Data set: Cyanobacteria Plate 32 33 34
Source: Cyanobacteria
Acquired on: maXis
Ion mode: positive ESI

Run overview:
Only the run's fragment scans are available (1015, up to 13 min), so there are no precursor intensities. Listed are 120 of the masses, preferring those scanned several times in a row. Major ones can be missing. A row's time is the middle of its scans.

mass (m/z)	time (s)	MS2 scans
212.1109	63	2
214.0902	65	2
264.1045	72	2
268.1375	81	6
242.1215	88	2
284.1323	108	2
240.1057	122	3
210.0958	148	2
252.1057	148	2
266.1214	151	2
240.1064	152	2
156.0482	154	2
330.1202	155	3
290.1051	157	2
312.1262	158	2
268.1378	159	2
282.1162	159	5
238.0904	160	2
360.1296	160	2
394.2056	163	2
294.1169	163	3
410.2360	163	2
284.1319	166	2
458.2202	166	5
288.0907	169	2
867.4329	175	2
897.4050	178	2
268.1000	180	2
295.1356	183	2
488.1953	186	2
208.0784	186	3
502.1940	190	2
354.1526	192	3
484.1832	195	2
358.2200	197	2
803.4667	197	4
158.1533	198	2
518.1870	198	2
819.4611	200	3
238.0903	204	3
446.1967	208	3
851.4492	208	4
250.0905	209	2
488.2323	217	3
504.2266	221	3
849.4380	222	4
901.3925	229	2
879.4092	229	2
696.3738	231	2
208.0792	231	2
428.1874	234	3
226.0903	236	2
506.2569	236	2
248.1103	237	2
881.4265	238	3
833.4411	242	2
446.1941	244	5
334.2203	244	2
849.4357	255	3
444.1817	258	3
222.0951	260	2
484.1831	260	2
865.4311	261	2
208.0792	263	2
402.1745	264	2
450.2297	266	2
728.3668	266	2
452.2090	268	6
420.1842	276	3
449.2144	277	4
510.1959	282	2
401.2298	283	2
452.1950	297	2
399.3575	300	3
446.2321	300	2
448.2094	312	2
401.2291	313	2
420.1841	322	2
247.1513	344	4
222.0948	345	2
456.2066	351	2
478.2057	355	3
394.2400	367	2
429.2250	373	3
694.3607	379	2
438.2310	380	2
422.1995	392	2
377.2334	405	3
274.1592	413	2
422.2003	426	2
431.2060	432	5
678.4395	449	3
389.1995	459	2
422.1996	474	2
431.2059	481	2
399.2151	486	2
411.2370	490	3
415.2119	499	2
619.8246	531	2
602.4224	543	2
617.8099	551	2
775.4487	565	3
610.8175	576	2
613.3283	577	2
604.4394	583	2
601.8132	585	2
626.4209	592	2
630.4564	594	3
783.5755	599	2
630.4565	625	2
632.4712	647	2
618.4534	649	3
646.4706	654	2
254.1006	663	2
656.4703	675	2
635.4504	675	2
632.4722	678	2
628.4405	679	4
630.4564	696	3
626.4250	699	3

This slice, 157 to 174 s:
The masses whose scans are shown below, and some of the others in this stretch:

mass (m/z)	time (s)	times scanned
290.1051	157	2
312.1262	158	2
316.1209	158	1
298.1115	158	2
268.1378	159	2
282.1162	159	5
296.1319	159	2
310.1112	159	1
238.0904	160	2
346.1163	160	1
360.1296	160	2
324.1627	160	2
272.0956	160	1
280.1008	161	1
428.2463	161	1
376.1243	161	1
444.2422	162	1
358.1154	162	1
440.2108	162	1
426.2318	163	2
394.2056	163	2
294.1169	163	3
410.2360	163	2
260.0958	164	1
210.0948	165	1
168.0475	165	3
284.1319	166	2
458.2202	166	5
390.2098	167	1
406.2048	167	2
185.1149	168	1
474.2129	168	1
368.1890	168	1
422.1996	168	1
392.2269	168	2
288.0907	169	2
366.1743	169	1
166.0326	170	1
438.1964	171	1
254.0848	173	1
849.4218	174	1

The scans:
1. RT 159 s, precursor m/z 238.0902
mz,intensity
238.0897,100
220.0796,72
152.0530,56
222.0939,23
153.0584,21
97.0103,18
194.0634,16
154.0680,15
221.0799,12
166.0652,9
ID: Composition C12H16NO2S+; not identified further. Estimated probability 0.98.
Fragment ions:
238.0897 = precursor
220.0796 = C12H14NOS+ (loss of H2O)
194.0634 = C10H12NOS+ (loss of C2H4O)
97.0103 = C5H5S+

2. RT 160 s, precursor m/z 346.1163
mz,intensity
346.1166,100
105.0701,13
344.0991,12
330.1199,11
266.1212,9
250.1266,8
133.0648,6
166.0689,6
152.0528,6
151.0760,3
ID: By mass alone: 105.0701 C8H9+.

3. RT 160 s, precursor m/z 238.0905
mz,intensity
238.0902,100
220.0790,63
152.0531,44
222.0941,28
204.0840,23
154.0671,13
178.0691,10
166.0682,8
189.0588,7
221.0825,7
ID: Composition C12H16NO2S+; not identified further. Estimated probability 0.98.
Fragment ions:
238.0902 = precursor
220.0790 = C12H14NOS+ (loss of H2O)

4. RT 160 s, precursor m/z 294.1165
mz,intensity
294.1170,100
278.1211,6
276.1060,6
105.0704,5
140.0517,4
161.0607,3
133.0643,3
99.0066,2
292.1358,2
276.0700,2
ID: Tentative composition C15H20NO3S+. Estimated probability 0.57.
Fragment ions:
294.1170 = precursor
276.1060 = C15H18NO2S+ (loss of H2O)
161.0607 = C10H9O2+
133.0643 = C9H9O+
105.0704 = C8H9+
99.0066 = C4H3O3+

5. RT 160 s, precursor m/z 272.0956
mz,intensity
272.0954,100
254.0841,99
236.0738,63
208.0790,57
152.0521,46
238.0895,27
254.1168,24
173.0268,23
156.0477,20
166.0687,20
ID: Ion C12H18NO4S+, likely [M+H]+ of C12H17NO4S; structure open. Estimated probability 0.75.
Fragment ions:
272.0954 = precursor
254.0841 = C12H16NO3S+ (loss of H2O)
236.0738 = C12H14NO2S+ (loss of 2 H2O)
173.0268 = C7H9O3S+ (loss of C5H9NO)
156.0477 = C7H10NOS+
Structure candidates for C12H17NO4S [M+H]+, most likely first:
Nc1cc(CCCC(=O)O)sc1CCCC(=O)O, p=0.10
other, p=0.90

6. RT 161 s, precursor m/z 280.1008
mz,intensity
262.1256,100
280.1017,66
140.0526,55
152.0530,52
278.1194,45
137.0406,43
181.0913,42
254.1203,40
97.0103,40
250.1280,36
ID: Tentative composition C14H18NO3S+.

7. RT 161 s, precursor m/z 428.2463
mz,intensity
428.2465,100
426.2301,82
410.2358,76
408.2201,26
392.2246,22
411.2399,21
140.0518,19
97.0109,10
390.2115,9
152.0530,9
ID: Precursor loses H2O to 410.2358, 2 H2O to 392.2246. Ranked ion formulas (unconfirmed): C22H38NO5S+, score 0.76. The first would be C22H37NO5S as [M+H]+. Under C22H38NO5S+: fragments: 410.2358 C22H36NO4S+, 392.2246 C22H34NO3S+, 97.0109 C5H5S+.

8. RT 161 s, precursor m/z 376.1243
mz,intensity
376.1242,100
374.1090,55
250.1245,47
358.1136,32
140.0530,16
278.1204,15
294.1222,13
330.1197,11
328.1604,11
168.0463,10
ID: Tentative composition C16H26NO5S2+. Another ion of the same compound would help confirm this.

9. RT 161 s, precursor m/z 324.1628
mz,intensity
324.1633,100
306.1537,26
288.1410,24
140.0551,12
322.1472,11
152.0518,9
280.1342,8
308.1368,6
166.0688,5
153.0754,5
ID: Precursor loses 2 H2O to 288.1410.

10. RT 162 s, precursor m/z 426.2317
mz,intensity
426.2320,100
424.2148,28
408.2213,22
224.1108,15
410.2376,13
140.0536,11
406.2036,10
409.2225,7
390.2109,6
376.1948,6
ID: Tentative composition C22H36NO5S+. A better scan would help confirm this. Estimated probability 0.61.
Fragment ions:
426.2320 = precursor
408.2213 = C22H34NO4S+ (loss of H2O)
390.2109 = C22H32NO3S+ (loss of 2 H2O)
376.1948 = C21H30NO3S+

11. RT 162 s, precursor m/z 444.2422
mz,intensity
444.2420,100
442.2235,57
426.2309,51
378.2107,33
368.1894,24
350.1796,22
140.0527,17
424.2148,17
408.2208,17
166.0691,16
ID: Precursor loses H2O to 426.2309, 2 H2O to 408.2208. Ranked ion formulas (unconfirmed): C22H38NO6S+, score 0.72. The first would be C22H37NO6S as [M+H]+. Under C22H38NO6S+: fragment formulas: 426.2309 C22H36NO5S+, 408.2208 C22H34NO4S+, 378.2107 C21H32NO3S+, 368.1894 C19H30NO4S+, 350.1796 C19H28NO3S+.

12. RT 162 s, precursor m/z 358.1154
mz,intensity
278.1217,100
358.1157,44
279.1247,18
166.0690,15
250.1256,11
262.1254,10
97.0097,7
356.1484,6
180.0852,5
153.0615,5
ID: Ion C16H24NO4S2+, likely [M+H]+ of C16H23NO4S2; structure open. Estimated probability 0.79.
Fragment ions:
358.1157 = precursor
278.1217 = C15H20NO2S+ (loss of CH4O2S)
262.1254 = C15H20NOS+ (loss of CH4O3S)
250.1256 = C14H20NOS+
97.0097 = C5H5S+
Structure candidates for C16H23NO4S2 [M+H]+, most likely first:
CS(=O)(=O)C1CCN(S(=O)(=O)c2ccc3c(c2)CCCC3)CC1, p=0.14
other, p=0.86

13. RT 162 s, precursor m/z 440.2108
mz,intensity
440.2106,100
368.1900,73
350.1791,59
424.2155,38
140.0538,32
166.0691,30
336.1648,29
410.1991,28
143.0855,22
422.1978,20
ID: Precursor loses H2O to 422.1978, CH2O to 410.1991. Ranked ion formulas (unconfirmed): C22H34NO6S+, score 0.75. The first would be C22H33NO6S as [M+H]+. Under C22H34NO6S+: assigned product ions: 422.1978 C22H32NO5S+, 410.1991 C21H32NO5S+, 368.1900 C19H30NO4S+, 350.1791 C19H28NO3S+, 336.1648 C18H26NO3S+, 143.0855 C11H11+.

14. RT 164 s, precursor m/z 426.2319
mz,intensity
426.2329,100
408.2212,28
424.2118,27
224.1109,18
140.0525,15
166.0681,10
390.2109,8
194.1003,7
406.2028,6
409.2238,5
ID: Tentative composition C22H36NO5S+. A better scan would help confirm this. Estimated probability 0.69.
Fragment ions:
426.2329 = precursor
408.2212 = C22H34NO4S+ (loss of H2O)
390.2109 = C22H32NO3S+ (loss of 2 H2O)
194.1003 = C11H16NS+

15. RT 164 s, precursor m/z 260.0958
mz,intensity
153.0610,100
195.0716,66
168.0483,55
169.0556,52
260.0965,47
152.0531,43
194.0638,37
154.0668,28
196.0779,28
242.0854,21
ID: Precursor loses H2O to 242.0854. Ranked ion formulas (unconfirmed): C11H18NO4S+, score 0.82. Under C11H18NO4S+: fragment formulas: 242.0854 C11H16NO3S+, 194.0638 C10H12NOS+.

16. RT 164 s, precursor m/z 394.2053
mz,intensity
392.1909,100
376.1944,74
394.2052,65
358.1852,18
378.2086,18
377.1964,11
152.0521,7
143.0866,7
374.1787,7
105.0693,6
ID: Precursor loses H2O to 376.1944, 2 H2O to 358.1852. By mass alone: 105.0693 C8H9+.

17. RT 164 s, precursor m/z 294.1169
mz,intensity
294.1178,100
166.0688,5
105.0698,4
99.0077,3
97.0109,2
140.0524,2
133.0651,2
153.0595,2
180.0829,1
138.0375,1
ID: Ranked ion formulas (unconfirmed): C15H20NO3S+, score 0.83. The first would be C15H19NO3S as [M+H]+. Under C15H20NO3S+: fragments: 133.0651 C9H9O+, 105.0698 C8H9+, 99.0077 C4H3O3+, 97.0109 C5H5S+.

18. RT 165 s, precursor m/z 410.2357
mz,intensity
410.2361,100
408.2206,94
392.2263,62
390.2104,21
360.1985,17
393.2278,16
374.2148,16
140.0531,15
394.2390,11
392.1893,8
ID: Tentative composition C22H36NO4S+.

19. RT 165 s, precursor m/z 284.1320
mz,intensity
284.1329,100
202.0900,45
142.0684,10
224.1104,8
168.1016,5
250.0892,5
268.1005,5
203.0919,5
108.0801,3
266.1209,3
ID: Ion C14H22NO3S+, likely [M+H]+ of C14H21NO3S; structure open. Estimated probability 0.83.
Fragment ions:
284.1329 = precursor
268.1005 = C13H18NO3S+ (loss of CH4)
266.1209 = C14H20NO2S+ (loss of H2O)
250.0892 = C13H16NO2S+
202.0900 = C9H16NO2S+ (loss of C5H6O)
168.1016 = C9H14NO2+
142.0684 = C7H12NS+
108.0801 = C7H10N+

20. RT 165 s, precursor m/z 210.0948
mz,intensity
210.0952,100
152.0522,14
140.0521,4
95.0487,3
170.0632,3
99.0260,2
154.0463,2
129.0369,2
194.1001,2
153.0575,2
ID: Tentative composition C11H16NOS+. Estimated probability 0.61.
Fragment ions:
210.0952 = precursor
170.0632 = C8H12NOS+ (loss of C3H4)
129.0369 = C6H9OS+ (loss of C5H7N)
99.0260 = C5H7S+
95.0487 = C6H7O+

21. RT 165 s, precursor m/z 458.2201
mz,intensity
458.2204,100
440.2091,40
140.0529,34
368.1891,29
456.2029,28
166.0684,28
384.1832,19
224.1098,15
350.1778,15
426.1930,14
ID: Tentative composition C22H36NO7S+. Estimated probability 0.56.
Fragment ions:
458.2204 = precursor
440.2091 = C22H34NO6S+ (loss of H2O)
426.1930 = C21H32NO6S+ (loss of CH4O)
384.1832 = C19H30NO5S+ (loss of C3H6O2)
368.1891 = C19H30NO4S+ (loss of C3H6O3)
350.1778 = C19H28NO3S+

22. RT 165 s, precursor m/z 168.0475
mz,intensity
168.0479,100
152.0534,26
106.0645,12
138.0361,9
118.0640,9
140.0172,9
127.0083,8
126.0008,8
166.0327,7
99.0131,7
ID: Tentative composition C8H10NOS+. Estimated probability 0.81.
Fragment ions:
140.0172 = C6H6NOS+ (loss of C2H4)
127.0083 = C5H5NOS+•
126.0008 = C5H4NOS+ (loss of C3H6)
118.0640 = C8H8N+ (loss of H2OS)
106.0645 = C7H8N+ (loss of CH2OS)

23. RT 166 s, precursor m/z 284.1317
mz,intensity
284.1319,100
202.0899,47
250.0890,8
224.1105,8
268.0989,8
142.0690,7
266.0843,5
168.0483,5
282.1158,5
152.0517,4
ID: Ion C14H22NO3S+, likely [M+H]+ of C14H21NO3S; structure open. Estimated probability 0.83.
Fragment ions:
284.1319 = precursor
268.0989 = C13H18NO3S+ (loss of CH4)
250.0890 = C13H16NO2S+
202.0899 = C9H16NO2S+ (loss of C5H6O)
142.0690 = C7H12NS+

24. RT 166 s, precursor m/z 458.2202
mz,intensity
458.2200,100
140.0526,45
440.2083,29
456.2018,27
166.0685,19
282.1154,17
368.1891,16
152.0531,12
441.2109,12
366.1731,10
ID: Tentative composition C22H36NO7S+. Estimated probability 0.56.
Fragment ions:
458.2200 = precursor
440.2083 = C22H34NO6S+ (loss of H2O)
368.1891 = C19H30NO4S+ (loss of C3H6O3)
366.1731 = C19H28NO4S+ (loss of C3H8O3)
282.1154 = C14H20NO3S+

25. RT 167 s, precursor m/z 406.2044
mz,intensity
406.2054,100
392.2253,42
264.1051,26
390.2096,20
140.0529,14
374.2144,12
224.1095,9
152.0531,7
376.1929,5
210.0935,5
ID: Precursor loses CH2O to 376.1929.

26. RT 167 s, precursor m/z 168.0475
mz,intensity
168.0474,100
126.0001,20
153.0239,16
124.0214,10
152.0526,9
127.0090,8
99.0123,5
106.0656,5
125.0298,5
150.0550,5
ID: Ion C8H10NOS+, likely [M+H]+ of C8H9NOS; structure open. Estimated probability 0.74.
Fragment ions:
153.0239 = C7H7NOS+•
127.0090 = C5H5NOS+•
126.0001 = C5H4NOS+ (loss of C3H6)
125.0298 = C6H7NS+•
124.0214 = C6H6NS+ (loss of C2H4O)
106.0656 = C7H8N+ (loss of CH2OS)
Structure candidates for C8H9NOS [M+H]+, most likely first:
2-(2-methylcyclopropyl)-1,3-thiazole-5-carbaldehyde, CC1CC1c1ncc(C=O)s1, p=0.17
2-(2-methylcyclopropyl)-1,3-thiazole-4-carbaldehyde, CC1CC1c1nc(C=O)cs1, p=0.04
2-(cyclopropylmethyl)-1,3-thiazole-5-carbaldehyde, O=Cc1cnc(CC2CC2)s1, p=0.03
other, p=0.76

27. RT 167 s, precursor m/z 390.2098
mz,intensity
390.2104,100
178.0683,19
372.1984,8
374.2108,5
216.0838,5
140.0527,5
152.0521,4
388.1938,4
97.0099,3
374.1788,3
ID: Composition C22H32NO3S+; not identified further. Estimated probability 0.91.
Fragment ions:
390.2104 = precursor
374.1788 = C21H28NO3S+ (loss of CH4)
372.1984 = C22H30NO2S+ (loss of H2O)
216.0838 = C13H14NS+
97.0099 = C5H5S+

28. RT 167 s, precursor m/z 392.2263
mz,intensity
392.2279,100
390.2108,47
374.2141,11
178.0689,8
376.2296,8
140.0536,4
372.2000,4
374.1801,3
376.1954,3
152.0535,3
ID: Precursor loses H2O to 374.2141. Ranked ion formulas (unconfirmed): C22H34NO3S+, score 0.85. The first would be C22H33NO3S as [M+H]+. Under C22H34NO3S+: assigned product ions: 376.1954 C21H30NO3S+, 374.2141 C22H32NO2S+.

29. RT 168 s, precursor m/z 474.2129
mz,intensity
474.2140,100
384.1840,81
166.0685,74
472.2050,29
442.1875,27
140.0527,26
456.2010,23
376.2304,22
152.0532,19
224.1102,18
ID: Precursor loses H2O to 456.2010, CH4O to 442.1875.

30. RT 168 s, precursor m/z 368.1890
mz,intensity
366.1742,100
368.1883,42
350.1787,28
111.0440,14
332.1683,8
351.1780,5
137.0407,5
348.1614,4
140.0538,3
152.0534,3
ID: Tentative composition C19H30NO4S+.

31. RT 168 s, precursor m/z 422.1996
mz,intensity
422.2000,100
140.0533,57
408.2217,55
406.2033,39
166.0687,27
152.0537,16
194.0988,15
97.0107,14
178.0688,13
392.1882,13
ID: Tentative composition C22H32NO5S+. Estimated probability 0.66.
Fragment ions:
422.2000 = precursor
392.1882 = C21H30NO4S+ (loss of CH2O)
194.0988 = C11H16NS+
97.0107 = C5H5S+
Structure candidates for C22H31NO5S [M+H]+, most likely first:
Latrunculin, CC1=CC(=O)OC2CC(CCC(C)C=CC=CCC1)OC(O)(C1CSC(=O)N1)C2, p=0.31
other, p=0.69

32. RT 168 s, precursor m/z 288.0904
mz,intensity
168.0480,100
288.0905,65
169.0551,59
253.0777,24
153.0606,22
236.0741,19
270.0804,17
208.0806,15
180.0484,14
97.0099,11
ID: Tentative composition C12H18NO5S+. Estimated probability 0.56.
Fragment ions:
288.0905 = precursor
270.0804 = C12H16NO4S+ (loss of H2O)
253.0777 = C12H15NO3S+•
180.0484 = C9H10NOS+
169.0551 = C8H11NOS+•
97.0099 = C5H5S+

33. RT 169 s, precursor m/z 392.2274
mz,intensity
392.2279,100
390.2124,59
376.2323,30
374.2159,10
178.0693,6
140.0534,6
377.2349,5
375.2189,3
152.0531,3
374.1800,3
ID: Tentative composition C22H34NO3S+.

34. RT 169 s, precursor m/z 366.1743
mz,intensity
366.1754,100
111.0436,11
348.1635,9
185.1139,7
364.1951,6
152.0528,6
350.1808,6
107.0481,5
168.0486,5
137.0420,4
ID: Precursor loses H2O to 348.1635.

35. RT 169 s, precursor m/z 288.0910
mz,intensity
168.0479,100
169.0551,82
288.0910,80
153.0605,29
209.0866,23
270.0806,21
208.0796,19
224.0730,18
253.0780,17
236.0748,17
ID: Tentative composition C12H18NO5S+. Estimated probability 0.56.
Fragment ions:
288.0910 = precursor
270.0806 = C12H16NO4S+ (loss of H2O)
253.0780 = C12H15NO3S+•
224.0730 = C11H14NO2S+ (loss of CH2O2 + H2O)
209.0866 = C11H15NOS+•
169.0551 = C8H11NOS+•

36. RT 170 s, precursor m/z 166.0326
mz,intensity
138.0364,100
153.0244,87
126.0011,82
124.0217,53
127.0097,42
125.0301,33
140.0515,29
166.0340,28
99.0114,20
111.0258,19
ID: Tentative composition C8H8NOS+. Estimated probability 0.51.
Fragment ions:
166.0340 = precursor
153.0244 = C7H7NOS+•
126.0011 = C5H4NOS+ (loss of C3H4)
125.0301 = C6H7NS+•
124.0217 = C6H6NS+ (loss of C2H2O)
111.0258 = C6H7S+ (loss of C2HNO)

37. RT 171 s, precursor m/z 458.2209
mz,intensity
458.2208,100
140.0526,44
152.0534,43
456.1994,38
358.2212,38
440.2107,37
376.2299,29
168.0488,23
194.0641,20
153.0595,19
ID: Precursor loses H2O to 440.2107.

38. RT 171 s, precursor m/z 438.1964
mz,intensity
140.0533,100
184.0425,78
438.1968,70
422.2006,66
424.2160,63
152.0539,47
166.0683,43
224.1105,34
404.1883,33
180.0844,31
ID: Not annotated.

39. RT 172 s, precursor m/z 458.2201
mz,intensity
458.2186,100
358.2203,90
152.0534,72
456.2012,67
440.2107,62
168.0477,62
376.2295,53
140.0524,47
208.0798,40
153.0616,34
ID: Precursor loses H2O to 440.2107.

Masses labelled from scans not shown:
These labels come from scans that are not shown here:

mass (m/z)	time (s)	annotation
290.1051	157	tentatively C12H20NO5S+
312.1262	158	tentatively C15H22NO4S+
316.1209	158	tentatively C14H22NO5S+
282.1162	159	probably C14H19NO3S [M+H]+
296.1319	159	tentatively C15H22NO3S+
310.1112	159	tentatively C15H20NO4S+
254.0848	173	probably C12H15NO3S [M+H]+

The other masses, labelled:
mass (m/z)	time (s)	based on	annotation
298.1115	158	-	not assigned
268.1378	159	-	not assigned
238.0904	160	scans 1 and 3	C12H16NO2S+
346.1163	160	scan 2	not assigned
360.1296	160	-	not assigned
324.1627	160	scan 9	not assigned
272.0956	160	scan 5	probably C12H17NO4S [M+H]+
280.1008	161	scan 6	tentatively C14H18NO3S+
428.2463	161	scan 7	not assigned
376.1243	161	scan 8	tentatively C16H26NO5S2+
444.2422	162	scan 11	not assigned
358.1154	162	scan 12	probably C16H23NO4S2 [M+H]+
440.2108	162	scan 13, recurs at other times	not assigned (perhaps background, or a peak's tail)
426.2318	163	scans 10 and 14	tentatively C22H36NO5S+
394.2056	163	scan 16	not assigned
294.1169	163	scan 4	tentatively C15H20NO3S+
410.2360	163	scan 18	tentatively C22H36NO4S+
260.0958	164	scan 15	not assigned
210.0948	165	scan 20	tentatively C11H16NOS+
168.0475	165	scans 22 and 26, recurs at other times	probably C8H9NOS [M+H]+ (perhaps background, or a peak's tail)
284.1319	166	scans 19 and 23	probably C14H21NO3S [M+H]+
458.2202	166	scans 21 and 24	tentatively C22H36NO7S+
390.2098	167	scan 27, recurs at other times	C22H32NO3S+ (perhaps background, or a peak's tail)
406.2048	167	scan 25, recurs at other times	not assigned (perhaps background, or a peak's tail)
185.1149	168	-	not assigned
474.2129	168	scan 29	not assigned
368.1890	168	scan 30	tentatively C19H30NO4S+
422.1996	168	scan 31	tentatively C22H32NO5S+
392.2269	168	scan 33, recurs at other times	tentatively C22H34NO3S+ (perhaps background, or a peak's tail)
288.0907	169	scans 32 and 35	tentatively C12H18NO5S+
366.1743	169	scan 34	not assigned
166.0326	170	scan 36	tentatively C8H8NOS+
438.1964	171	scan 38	not assigned
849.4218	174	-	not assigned